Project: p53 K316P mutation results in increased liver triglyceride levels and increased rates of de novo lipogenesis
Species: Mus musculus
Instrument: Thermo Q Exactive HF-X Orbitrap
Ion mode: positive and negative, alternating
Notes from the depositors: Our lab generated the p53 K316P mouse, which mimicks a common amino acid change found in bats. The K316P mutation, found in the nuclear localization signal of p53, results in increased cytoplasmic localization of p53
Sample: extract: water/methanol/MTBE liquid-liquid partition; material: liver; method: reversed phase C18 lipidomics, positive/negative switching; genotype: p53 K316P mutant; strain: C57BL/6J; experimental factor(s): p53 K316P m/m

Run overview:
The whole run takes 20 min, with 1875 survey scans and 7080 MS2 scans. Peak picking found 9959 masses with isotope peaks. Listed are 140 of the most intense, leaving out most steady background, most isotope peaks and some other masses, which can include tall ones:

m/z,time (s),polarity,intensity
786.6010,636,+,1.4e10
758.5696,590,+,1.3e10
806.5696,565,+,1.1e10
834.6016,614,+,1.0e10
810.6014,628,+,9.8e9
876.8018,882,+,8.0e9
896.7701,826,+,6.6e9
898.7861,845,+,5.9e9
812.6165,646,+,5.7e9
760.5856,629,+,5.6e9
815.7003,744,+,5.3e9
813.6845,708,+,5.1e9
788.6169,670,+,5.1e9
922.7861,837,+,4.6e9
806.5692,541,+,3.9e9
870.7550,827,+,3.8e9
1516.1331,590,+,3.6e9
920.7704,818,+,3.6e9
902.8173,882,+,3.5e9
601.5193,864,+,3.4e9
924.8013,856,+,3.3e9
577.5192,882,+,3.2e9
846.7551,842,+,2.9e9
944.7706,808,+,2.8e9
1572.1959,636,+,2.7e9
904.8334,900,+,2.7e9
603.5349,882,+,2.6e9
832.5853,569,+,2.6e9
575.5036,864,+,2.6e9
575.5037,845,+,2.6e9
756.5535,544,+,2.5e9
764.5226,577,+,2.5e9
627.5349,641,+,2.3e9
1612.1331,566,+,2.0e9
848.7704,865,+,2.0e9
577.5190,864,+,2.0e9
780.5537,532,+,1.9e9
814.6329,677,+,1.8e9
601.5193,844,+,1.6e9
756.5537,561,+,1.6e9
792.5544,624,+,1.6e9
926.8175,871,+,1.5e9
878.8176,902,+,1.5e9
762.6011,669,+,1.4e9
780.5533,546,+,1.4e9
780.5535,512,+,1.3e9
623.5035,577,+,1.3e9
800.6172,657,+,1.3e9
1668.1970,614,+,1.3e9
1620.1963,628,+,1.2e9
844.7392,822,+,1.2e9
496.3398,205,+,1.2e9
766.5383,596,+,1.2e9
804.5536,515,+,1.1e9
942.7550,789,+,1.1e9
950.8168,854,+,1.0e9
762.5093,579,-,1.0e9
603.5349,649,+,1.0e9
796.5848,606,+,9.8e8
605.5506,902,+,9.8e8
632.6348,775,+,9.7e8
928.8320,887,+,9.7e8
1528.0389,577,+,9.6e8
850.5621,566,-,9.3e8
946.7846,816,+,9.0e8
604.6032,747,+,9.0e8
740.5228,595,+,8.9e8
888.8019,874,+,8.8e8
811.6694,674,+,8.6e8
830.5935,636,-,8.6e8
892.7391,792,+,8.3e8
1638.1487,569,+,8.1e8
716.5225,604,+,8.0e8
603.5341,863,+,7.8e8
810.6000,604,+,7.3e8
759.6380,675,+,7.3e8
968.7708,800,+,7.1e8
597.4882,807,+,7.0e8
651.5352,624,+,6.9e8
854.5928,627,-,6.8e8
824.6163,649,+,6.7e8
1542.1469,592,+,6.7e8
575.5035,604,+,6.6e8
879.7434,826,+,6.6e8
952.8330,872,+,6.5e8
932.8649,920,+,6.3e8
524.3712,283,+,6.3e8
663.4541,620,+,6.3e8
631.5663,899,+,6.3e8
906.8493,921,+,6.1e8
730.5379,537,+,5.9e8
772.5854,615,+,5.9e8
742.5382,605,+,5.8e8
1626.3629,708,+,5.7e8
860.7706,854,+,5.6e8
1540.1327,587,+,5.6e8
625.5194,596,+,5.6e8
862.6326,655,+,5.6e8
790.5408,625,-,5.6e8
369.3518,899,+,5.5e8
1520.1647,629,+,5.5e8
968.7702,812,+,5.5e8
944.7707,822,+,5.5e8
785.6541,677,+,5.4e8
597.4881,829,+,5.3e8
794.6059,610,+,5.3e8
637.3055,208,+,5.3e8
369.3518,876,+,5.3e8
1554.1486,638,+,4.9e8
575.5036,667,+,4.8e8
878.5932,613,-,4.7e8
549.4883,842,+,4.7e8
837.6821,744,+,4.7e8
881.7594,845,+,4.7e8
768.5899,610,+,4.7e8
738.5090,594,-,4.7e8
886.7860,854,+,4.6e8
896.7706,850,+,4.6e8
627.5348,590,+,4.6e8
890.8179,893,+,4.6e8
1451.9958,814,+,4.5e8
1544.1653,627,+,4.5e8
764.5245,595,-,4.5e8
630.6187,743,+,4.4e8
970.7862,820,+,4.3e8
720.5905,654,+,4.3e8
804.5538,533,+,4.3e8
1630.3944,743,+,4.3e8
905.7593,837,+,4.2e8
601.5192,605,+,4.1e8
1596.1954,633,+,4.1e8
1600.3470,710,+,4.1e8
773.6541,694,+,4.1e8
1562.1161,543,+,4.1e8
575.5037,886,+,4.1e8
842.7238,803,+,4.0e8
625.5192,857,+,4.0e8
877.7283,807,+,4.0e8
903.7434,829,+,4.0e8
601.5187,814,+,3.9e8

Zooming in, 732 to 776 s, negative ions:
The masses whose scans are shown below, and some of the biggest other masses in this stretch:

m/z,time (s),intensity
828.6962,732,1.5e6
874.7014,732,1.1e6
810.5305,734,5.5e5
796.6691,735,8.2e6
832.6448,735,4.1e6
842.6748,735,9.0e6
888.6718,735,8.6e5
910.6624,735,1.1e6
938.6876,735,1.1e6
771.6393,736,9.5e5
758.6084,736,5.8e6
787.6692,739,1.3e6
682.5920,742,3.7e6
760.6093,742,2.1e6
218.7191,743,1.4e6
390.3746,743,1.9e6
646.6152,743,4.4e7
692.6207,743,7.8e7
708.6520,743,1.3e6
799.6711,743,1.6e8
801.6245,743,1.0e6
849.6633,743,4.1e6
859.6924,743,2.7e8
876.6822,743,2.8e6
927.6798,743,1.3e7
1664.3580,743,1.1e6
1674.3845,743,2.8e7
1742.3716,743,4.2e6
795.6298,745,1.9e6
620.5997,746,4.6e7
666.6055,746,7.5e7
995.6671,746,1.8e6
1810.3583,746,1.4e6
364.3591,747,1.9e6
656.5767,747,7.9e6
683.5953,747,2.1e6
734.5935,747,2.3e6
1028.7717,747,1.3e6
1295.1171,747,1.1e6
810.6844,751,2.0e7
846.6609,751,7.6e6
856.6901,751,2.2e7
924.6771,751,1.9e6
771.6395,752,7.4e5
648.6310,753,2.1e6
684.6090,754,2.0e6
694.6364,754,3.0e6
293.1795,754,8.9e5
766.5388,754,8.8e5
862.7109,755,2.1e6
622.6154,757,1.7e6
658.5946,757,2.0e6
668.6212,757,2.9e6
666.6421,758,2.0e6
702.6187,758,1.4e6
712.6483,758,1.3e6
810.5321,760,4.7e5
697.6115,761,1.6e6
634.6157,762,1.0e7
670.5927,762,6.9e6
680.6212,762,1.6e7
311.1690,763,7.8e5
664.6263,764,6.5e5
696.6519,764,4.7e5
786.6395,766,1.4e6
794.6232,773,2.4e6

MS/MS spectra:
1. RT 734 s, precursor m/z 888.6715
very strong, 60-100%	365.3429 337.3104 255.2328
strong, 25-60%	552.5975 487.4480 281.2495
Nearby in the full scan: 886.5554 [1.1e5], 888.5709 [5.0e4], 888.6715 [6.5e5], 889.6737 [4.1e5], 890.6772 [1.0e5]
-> The ion is C49H95NO10P-. (p = 0.93). Likely class: Glycerophospholipids.
Peak assignments: 255.2328 C16H31O2-; 281.2495 C18H33O2-; 365.3429 C24H45O2-

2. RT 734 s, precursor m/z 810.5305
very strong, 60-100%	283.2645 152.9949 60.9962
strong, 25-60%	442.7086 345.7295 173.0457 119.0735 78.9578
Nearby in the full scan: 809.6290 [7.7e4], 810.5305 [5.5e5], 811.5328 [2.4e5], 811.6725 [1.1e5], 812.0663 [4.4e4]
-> Tentative composition C44H77NO10P-. This spectrum alone may not be enough to confirm it.

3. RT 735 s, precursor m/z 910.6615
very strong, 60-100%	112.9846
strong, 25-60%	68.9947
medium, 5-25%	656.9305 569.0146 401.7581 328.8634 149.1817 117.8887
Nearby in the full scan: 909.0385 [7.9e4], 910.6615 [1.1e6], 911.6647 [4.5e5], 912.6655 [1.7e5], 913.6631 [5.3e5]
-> The ion is C49H93NNaO12-. Another ion of the same compound would help confirm this.

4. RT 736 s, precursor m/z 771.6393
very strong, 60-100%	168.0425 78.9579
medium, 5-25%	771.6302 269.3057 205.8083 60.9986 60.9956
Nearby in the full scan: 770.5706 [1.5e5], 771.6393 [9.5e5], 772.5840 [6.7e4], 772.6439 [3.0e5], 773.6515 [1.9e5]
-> Tentative composition C44H88N2O6P-. This scan alone may not settle the call.

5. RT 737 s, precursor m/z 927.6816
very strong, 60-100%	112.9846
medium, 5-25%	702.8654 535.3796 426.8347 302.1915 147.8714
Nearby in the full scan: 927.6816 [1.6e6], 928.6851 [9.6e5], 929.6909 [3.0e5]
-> The ion is C49H97N2NaO10P-. Another ion of the same compound would help confirm this.

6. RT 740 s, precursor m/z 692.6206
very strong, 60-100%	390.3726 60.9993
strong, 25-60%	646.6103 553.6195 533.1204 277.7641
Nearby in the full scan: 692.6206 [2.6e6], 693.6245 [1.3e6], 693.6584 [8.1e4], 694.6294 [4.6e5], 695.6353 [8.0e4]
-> Tentative composition C43H82NO5-. Some main peaks are unassigned, so the spectrum may be mixed.

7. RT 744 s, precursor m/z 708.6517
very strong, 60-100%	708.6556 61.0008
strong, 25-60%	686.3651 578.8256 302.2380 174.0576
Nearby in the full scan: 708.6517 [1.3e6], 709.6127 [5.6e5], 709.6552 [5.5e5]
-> Tentative composition C44H86NO5-. Some main peaks are unassigned, so the spectrum may be mixed.

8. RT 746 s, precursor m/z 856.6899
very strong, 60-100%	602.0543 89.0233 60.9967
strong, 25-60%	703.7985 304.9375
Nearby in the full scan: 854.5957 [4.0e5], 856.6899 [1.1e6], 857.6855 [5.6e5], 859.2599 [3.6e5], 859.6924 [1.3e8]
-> Tentative composition C49H94NO10-. Some main peaks are unassigned, so the spectrum may be mixed.

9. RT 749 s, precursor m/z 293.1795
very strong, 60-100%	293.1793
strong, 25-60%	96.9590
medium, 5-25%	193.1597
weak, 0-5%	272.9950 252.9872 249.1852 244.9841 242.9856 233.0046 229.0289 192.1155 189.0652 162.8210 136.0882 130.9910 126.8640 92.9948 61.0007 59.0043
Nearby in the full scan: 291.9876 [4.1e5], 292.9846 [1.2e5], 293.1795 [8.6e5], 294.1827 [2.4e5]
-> C14H29O4S-; most likely C14H30O4S as [M-H]-. No structure assigned.

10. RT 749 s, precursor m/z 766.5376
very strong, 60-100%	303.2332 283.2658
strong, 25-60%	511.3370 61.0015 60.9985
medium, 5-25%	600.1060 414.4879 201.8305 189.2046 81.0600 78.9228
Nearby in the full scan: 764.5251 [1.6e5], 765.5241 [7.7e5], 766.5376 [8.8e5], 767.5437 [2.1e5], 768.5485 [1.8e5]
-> C43H77NO8P-; most likely C43H78NO8P as [M-H]-. No structure assigned.

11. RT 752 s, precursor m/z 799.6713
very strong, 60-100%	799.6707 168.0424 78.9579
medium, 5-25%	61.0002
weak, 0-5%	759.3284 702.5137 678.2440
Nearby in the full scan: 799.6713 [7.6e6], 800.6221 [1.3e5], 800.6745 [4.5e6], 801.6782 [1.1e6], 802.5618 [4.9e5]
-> Tentative composition C46H92N2O6P-.

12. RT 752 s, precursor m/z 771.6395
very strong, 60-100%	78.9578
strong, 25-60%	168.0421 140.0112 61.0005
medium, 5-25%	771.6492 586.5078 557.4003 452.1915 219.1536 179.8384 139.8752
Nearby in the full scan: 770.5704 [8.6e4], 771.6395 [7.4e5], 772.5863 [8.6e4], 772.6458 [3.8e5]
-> Tentative composition C44H88N2O6P-. This scan alone may not settle the call.

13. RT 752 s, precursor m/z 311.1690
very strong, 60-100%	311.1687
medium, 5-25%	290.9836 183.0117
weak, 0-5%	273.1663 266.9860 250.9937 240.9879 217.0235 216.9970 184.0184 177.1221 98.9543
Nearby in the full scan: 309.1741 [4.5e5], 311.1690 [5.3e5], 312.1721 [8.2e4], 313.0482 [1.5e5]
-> C17H27O3S-; most likely C17H28O3S as [M-H]-. No structure assigned.

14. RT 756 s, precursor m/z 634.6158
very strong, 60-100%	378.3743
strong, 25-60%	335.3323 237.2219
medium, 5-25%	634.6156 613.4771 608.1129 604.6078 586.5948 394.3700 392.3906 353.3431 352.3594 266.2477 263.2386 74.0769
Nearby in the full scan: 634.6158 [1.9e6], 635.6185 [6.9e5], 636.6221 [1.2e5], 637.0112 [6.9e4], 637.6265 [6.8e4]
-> C41H80NO3-; most likely C41H81NO3 as [M-H]-. No structure assigned. (p = 0.99). Likely class: Sphingolipids.
Peak assignments: 263.2386 C18H31O-; 335.3323 C23H43O-; 352.3594 C23H46NO-; 353.3431 C23H45O2-; 378.3743 C25H48NO-; 392.3906 C26H50NO-; 394.3700 C25H48NO2-; 586.5948 C40H76NO- (loss of CH4O2); 604.6078 C40H78NO2- (loss of CH2O); 634.6156 C41H80NO3- precursor

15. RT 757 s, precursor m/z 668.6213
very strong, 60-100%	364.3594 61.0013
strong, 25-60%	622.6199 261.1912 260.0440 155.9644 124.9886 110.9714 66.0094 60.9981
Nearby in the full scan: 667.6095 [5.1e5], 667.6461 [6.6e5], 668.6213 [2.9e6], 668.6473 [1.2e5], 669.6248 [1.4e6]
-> Tentative composition C41H82NO5-. Some main peaks are unassigned, so the spectrum may be mixed.

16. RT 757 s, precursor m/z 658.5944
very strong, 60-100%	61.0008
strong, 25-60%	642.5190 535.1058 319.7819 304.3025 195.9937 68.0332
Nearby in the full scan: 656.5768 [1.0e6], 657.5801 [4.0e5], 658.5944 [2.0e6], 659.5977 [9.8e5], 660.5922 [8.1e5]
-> Appears at about the same time as scan 15, and the two masses fit one molecule, C40H81NO3, as [M+HCOO]- there and [M+Cl]- here. So this ion is probably C40H81ClNO3-.

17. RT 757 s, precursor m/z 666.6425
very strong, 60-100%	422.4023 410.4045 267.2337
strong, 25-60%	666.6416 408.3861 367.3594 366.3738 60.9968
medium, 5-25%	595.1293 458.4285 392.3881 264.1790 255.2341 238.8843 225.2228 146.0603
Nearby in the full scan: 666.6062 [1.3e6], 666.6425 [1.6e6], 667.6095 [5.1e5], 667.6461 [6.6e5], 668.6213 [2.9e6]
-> C42H84NO4-; most likely C42H85NO4 as [M-H]-. No structure assigned. (p = 0.94). Likely class: Sphingolipids.
Peak assignments: 225.2228 C15H29O-; 255.2341 C16H31O2-; 267.2337 C17H31O2-; 366.3738 C24H48NO-; 367.3594 C24H47O2-; 408.3861 C26H50NO2-; 422.4023 C27H52NO2-; 666.6416 C42H84NO4- precursor

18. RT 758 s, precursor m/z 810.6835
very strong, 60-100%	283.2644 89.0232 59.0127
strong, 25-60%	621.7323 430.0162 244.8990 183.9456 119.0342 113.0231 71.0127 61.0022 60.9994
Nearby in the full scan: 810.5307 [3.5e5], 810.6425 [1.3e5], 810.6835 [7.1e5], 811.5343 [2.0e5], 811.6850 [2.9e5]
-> This mass peaks at the same time as that of scan 8, and the two masses fit one molecule, C48H93NO8, as [M+HCOO]- there and [M-H]- here. Probably HexCer 42:1;O2, C48H93NO8, as [M-H]-.

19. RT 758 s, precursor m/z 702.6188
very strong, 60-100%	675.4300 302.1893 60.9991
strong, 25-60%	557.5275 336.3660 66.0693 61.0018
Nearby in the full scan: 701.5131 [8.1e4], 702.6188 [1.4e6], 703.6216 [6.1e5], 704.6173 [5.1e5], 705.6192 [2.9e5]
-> Elutes with scan 17, and together they fit one molecule, C42H85NO4, as [M-H]- there and [M+Cl]- here. The ion is then C42H85ClNO4-.

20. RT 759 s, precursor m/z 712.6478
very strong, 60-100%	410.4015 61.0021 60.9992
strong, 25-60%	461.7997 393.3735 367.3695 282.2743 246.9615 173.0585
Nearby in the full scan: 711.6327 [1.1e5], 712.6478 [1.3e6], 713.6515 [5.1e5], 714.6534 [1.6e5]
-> Elutes with scan 17, and together they fit one molecule, C42H85NO4, as [M-H]- there and [M+HCOO]- here. The ion is then C43H86NO6-.

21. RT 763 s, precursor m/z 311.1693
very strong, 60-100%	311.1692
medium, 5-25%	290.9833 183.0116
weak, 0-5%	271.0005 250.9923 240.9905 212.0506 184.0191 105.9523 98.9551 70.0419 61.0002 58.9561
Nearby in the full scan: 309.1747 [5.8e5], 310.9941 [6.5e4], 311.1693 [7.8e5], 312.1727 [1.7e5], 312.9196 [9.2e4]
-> C17H27O3S-; most likely C17H28O3S as [M-H]-. No structure assigned.

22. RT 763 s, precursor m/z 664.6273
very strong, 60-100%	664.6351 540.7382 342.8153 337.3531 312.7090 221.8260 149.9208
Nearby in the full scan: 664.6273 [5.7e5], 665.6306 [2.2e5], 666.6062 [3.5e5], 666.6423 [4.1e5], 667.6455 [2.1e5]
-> Likely inorganic or metal-containing ion. (p = 0.65)

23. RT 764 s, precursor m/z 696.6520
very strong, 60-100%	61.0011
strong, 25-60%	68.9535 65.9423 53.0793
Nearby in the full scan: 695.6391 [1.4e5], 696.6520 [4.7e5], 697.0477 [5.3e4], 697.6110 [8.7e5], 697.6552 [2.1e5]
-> Tentative composition C43H86NO5-. Some main peaks are unassigned, so the spectrum may be mixed.

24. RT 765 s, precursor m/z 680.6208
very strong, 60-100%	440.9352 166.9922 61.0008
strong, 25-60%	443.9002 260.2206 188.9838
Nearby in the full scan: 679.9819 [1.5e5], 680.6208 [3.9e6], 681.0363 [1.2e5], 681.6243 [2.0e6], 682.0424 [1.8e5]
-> Appears at about the same time as scan 14, and the two masses fit one molecule, C41H81NO3, as [M-H]- there and [M+HCOO]- here. So this ion is probably C42H82NO5-.

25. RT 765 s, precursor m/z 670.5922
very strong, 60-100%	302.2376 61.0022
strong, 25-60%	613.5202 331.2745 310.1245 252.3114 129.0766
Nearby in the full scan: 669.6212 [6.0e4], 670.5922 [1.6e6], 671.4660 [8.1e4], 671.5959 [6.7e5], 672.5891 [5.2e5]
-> Appears at about the same time as scan 14, and together they fit one molecule, C41H81NO3, as [M-H]- there and [M+Cl]- here. So this ion is probably C41H81ClNO3-.

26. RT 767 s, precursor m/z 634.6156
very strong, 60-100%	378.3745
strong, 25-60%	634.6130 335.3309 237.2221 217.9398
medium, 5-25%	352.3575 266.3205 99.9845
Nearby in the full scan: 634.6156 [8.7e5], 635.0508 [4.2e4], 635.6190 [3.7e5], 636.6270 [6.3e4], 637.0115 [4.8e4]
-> Tentative composition C41H80NO3-. Another ion of the same compound would help confirm this. (p = 0.74).
Peak assignments: 237.2221 C16H29O-; 378.3745 C25H48NO-; 634.6130 C41H80NO3- precursor

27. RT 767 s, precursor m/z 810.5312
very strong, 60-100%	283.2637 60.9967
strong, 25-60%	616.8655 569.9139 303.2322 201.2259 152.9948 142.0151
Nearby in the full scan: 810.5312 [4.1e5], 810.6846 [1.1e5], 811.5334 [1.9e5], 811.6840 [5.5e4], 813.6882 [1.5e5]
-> Tentative composition C44H77NO10P-.

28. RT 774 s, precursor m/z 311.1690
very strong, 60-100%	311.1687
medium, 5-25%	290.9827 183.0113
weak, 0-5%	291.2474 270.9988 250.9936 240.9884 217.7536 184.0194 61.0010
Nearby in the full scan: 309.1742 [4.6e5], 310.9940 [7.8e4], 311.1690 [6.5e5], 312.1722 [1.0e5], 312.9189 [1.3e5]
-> C17H27O3S-; most likely C17H28O3S as [M-H]-. No structure assigned.

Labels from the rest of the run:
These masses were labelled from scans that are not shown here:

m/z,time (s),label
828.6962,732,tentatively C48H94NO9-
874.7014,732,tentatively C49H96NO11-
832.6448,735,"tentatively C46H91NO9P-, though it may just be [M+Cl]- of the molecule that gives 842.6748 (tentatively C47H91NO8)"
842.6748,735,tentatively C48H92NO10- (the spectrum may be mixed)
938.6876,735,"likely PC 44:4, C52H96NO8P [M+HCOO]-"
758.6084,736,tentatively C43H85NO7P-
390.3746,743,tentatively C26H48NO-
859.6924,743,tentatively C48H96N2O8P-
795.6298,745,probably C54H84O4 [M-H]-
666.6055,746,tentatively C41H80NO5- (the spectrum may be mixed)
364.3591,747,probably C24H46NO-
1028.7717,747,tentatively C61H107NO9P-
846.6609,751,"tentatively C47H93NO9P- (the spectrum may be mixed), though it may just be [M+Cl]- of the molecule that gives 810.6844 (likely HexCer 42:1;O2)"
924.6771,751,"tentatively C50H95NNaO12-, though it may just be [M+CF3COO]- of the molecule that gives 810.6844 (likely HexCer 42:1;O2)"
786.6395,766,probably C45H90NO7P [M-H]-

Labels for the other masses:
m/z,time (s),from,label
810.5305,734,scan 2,tentatively C44H77NO10P-
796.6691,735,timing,probably [M-H]- of the molecule that gives 842.6748 (tentatively C47H91NO8)
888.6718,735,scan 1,C49H95NO10P-
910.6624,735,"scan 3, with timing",probably [M+HCOO+HCOONa]- of the molecule that gives 842.6748 (tentatively C47H91NO8)
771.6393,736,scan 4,tentatively C44H88N2O6P-
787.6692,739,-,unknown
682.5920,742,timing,probably [M+Cl]- of the molecule that gives 692.6207 (tentatively C42H81NO3)
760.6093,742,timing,probably [M+HCOO+HCOONa]- of the molecule that gives 692.6207 (tentatively C42H81NO3)
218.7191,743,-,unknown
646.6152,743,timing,probably [M-H]- of the molecule that gives 692.6207 (tentatively C42H81NO3)
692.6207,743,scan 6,"tentatively C43H82NO5- (the spectrum may be mixed), which with 646.6152, 682.5920 and 760.6093 fits [M+HCOO]- of C42H81NO3"
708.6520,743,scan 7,tentatively C44H86NO5- (the spectrum may be mixed)
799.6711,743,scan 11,tentatively C46H92N2O6P-
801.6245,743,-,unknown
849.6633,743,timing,probably [M+Cl]- of the molecule that gives 859.6924 (tentatively C47H95N2O6P)
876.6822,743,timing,probably [M+NO3]- of the molecule that gives 859.6924 (tentatively C47H95N2O6P)
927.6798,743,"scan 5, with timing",probably [M+HCOO+HCOONa]- of the molecule that gives 859.6924 (tentatively C47H95N2O6P)
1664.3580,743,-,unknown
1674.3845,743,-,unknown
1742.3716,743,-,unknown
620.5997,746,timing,probably [M-H]- of the molecule that gives 666.6055 (tentatively C40H79NO3)
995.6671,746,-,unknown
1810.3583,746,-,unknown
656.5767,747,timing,probably [M+Cl]- of the molecule that gives 666.6055 (tentatively C40H79NO3)
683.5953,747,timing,probably [M+NO3]- of the molecule that gives 666.6055 (tentatively C40H79NO3)
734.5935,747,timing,probably [M+HCOO+HCOONa]- of the molecule that gives 666.6055 (tentatively C40H79NO3)
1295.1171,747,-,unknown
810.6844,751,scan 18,"likely HexCer 42:1;O2, C48H93NO8 [M-H]-"
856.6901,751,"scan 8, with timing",probably [M+HCOO]- of the molecule that gives 810.6844 (likely HexCer 42:1;O2)
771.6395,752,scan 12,tentatively C44H88N2O6P-
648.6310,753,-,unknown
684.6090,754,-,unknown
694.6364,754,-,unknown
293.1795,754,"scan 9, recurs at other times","probably C14H30O4S [M-H]- (perhaps background, or a peak's tail)"
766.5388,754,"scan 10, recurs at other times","probably C43H78NO8P [M-H]- (perhaps background, or a peak's tail)"
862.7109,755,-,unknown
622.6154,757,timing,probably [M-H]- of the molecule that gives 668.6212 (tentatively C40H81NO3)
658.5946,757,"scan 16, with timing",probably [M+Cl]- of the molecule that gives 668.6212 (tentatively C40H81NO3)
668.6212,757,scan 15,"tentatively C41H82NO5- (the spectrum may be mixed), which with 622.6154 and 658.5946 fits [M+HCOO]- of C40H81NO3"
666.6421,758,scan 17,probably C42H85NO4 [M-H]-
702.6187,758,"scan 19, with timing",probably [M+Cl]- of the molecule that gives 666.6421 (C42H85NO4)
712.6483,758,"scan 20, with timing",probably [M+HCOO]- of the molecule that gives 666.6421 (C42H85NO4)
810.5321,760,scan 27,tentatively C44H77NO10P-
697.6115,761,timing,probably [M+NO3]- of the molecule that gives 634.6157 (C41H81NO3)
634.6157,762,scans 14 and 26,probably C41H81NO3 [M-H]-
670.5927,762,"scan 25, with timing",probably [M+Cl]- of the molecule that gives 634.6157 (C41H81NO3)
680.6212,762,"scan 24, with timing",probably [M+HCOO]- of the molecule that gives 634.6157 (C41H81NO3)
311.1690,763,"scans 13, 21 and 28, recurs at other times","probably C17H28O3S [M-H]- (perhaps background, or a peak's tail)"
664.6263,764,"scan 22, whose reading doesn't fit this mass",unknown
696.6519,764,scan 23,tentatively C43H86NO5- (the spectrum may be mixed)
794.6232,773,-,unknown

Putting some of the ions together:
- At 735 s, 3 masses probably come from one molecule, C47H91NO8: 842.6748 [M+HCOO]-, 796.6691 [M-H]- and 910.6624 [M+HCOO+HCOONa]-.
- At 743 s, 4 masses probably come from one molecule, C42H81NO3: 692.6207 [M+HCOO]-, 646.6152 [M-H]-, 682.5920 [M+Cl]- and 760.6093 [M+HCOO+HCOONa]-.
- At 743 s, 4 masses probably come from one molecule, C47H95N2O6P: 859.6924 [M+HCOO]-, 849.6633 [M+Cl]-, 876.6822 [M+NO3]- and 927.6798 [M+HCOO+HCOONa]-.
- At 746 s, 5 masses probably come from one molecule, C40H79NO3: 666.6055 [M+HCOO]-, 620.5997 [M-H]-, 656.5767 [M+Cl]-, 683.5953 [M+NO3]- and 734.5935 [M+HCOO+HCOONa]-.
- At 751 s, 2 masses probably come from one molecule, likely HexCer 42:1;O2 (C48H93NO8): 810.6844 [M-H]- and 856.6901 [M+HCOO]-.
- At 757 s, 3 masses probably come from one molecule, C40H81NO3: 668.6212 [M+HCOO]-, 622.6154 [M-H]- and 658.5946 [M+Cl]-.
- At 758 s, 3 masses probably come from one molecule, C42H85NO4: 666.6421 [M-H]-, 712.6483 [M+HCOO]- and 702.6187 [M+Cl]-.
- At 762 s, 4 masses probably come from one molecule, C41H81NO3: 634.6157 [M-H]-, 680.6212 [M+HCOO]-, 670.5927 [M+Cl]- and 697.6115 [M+NO3]-.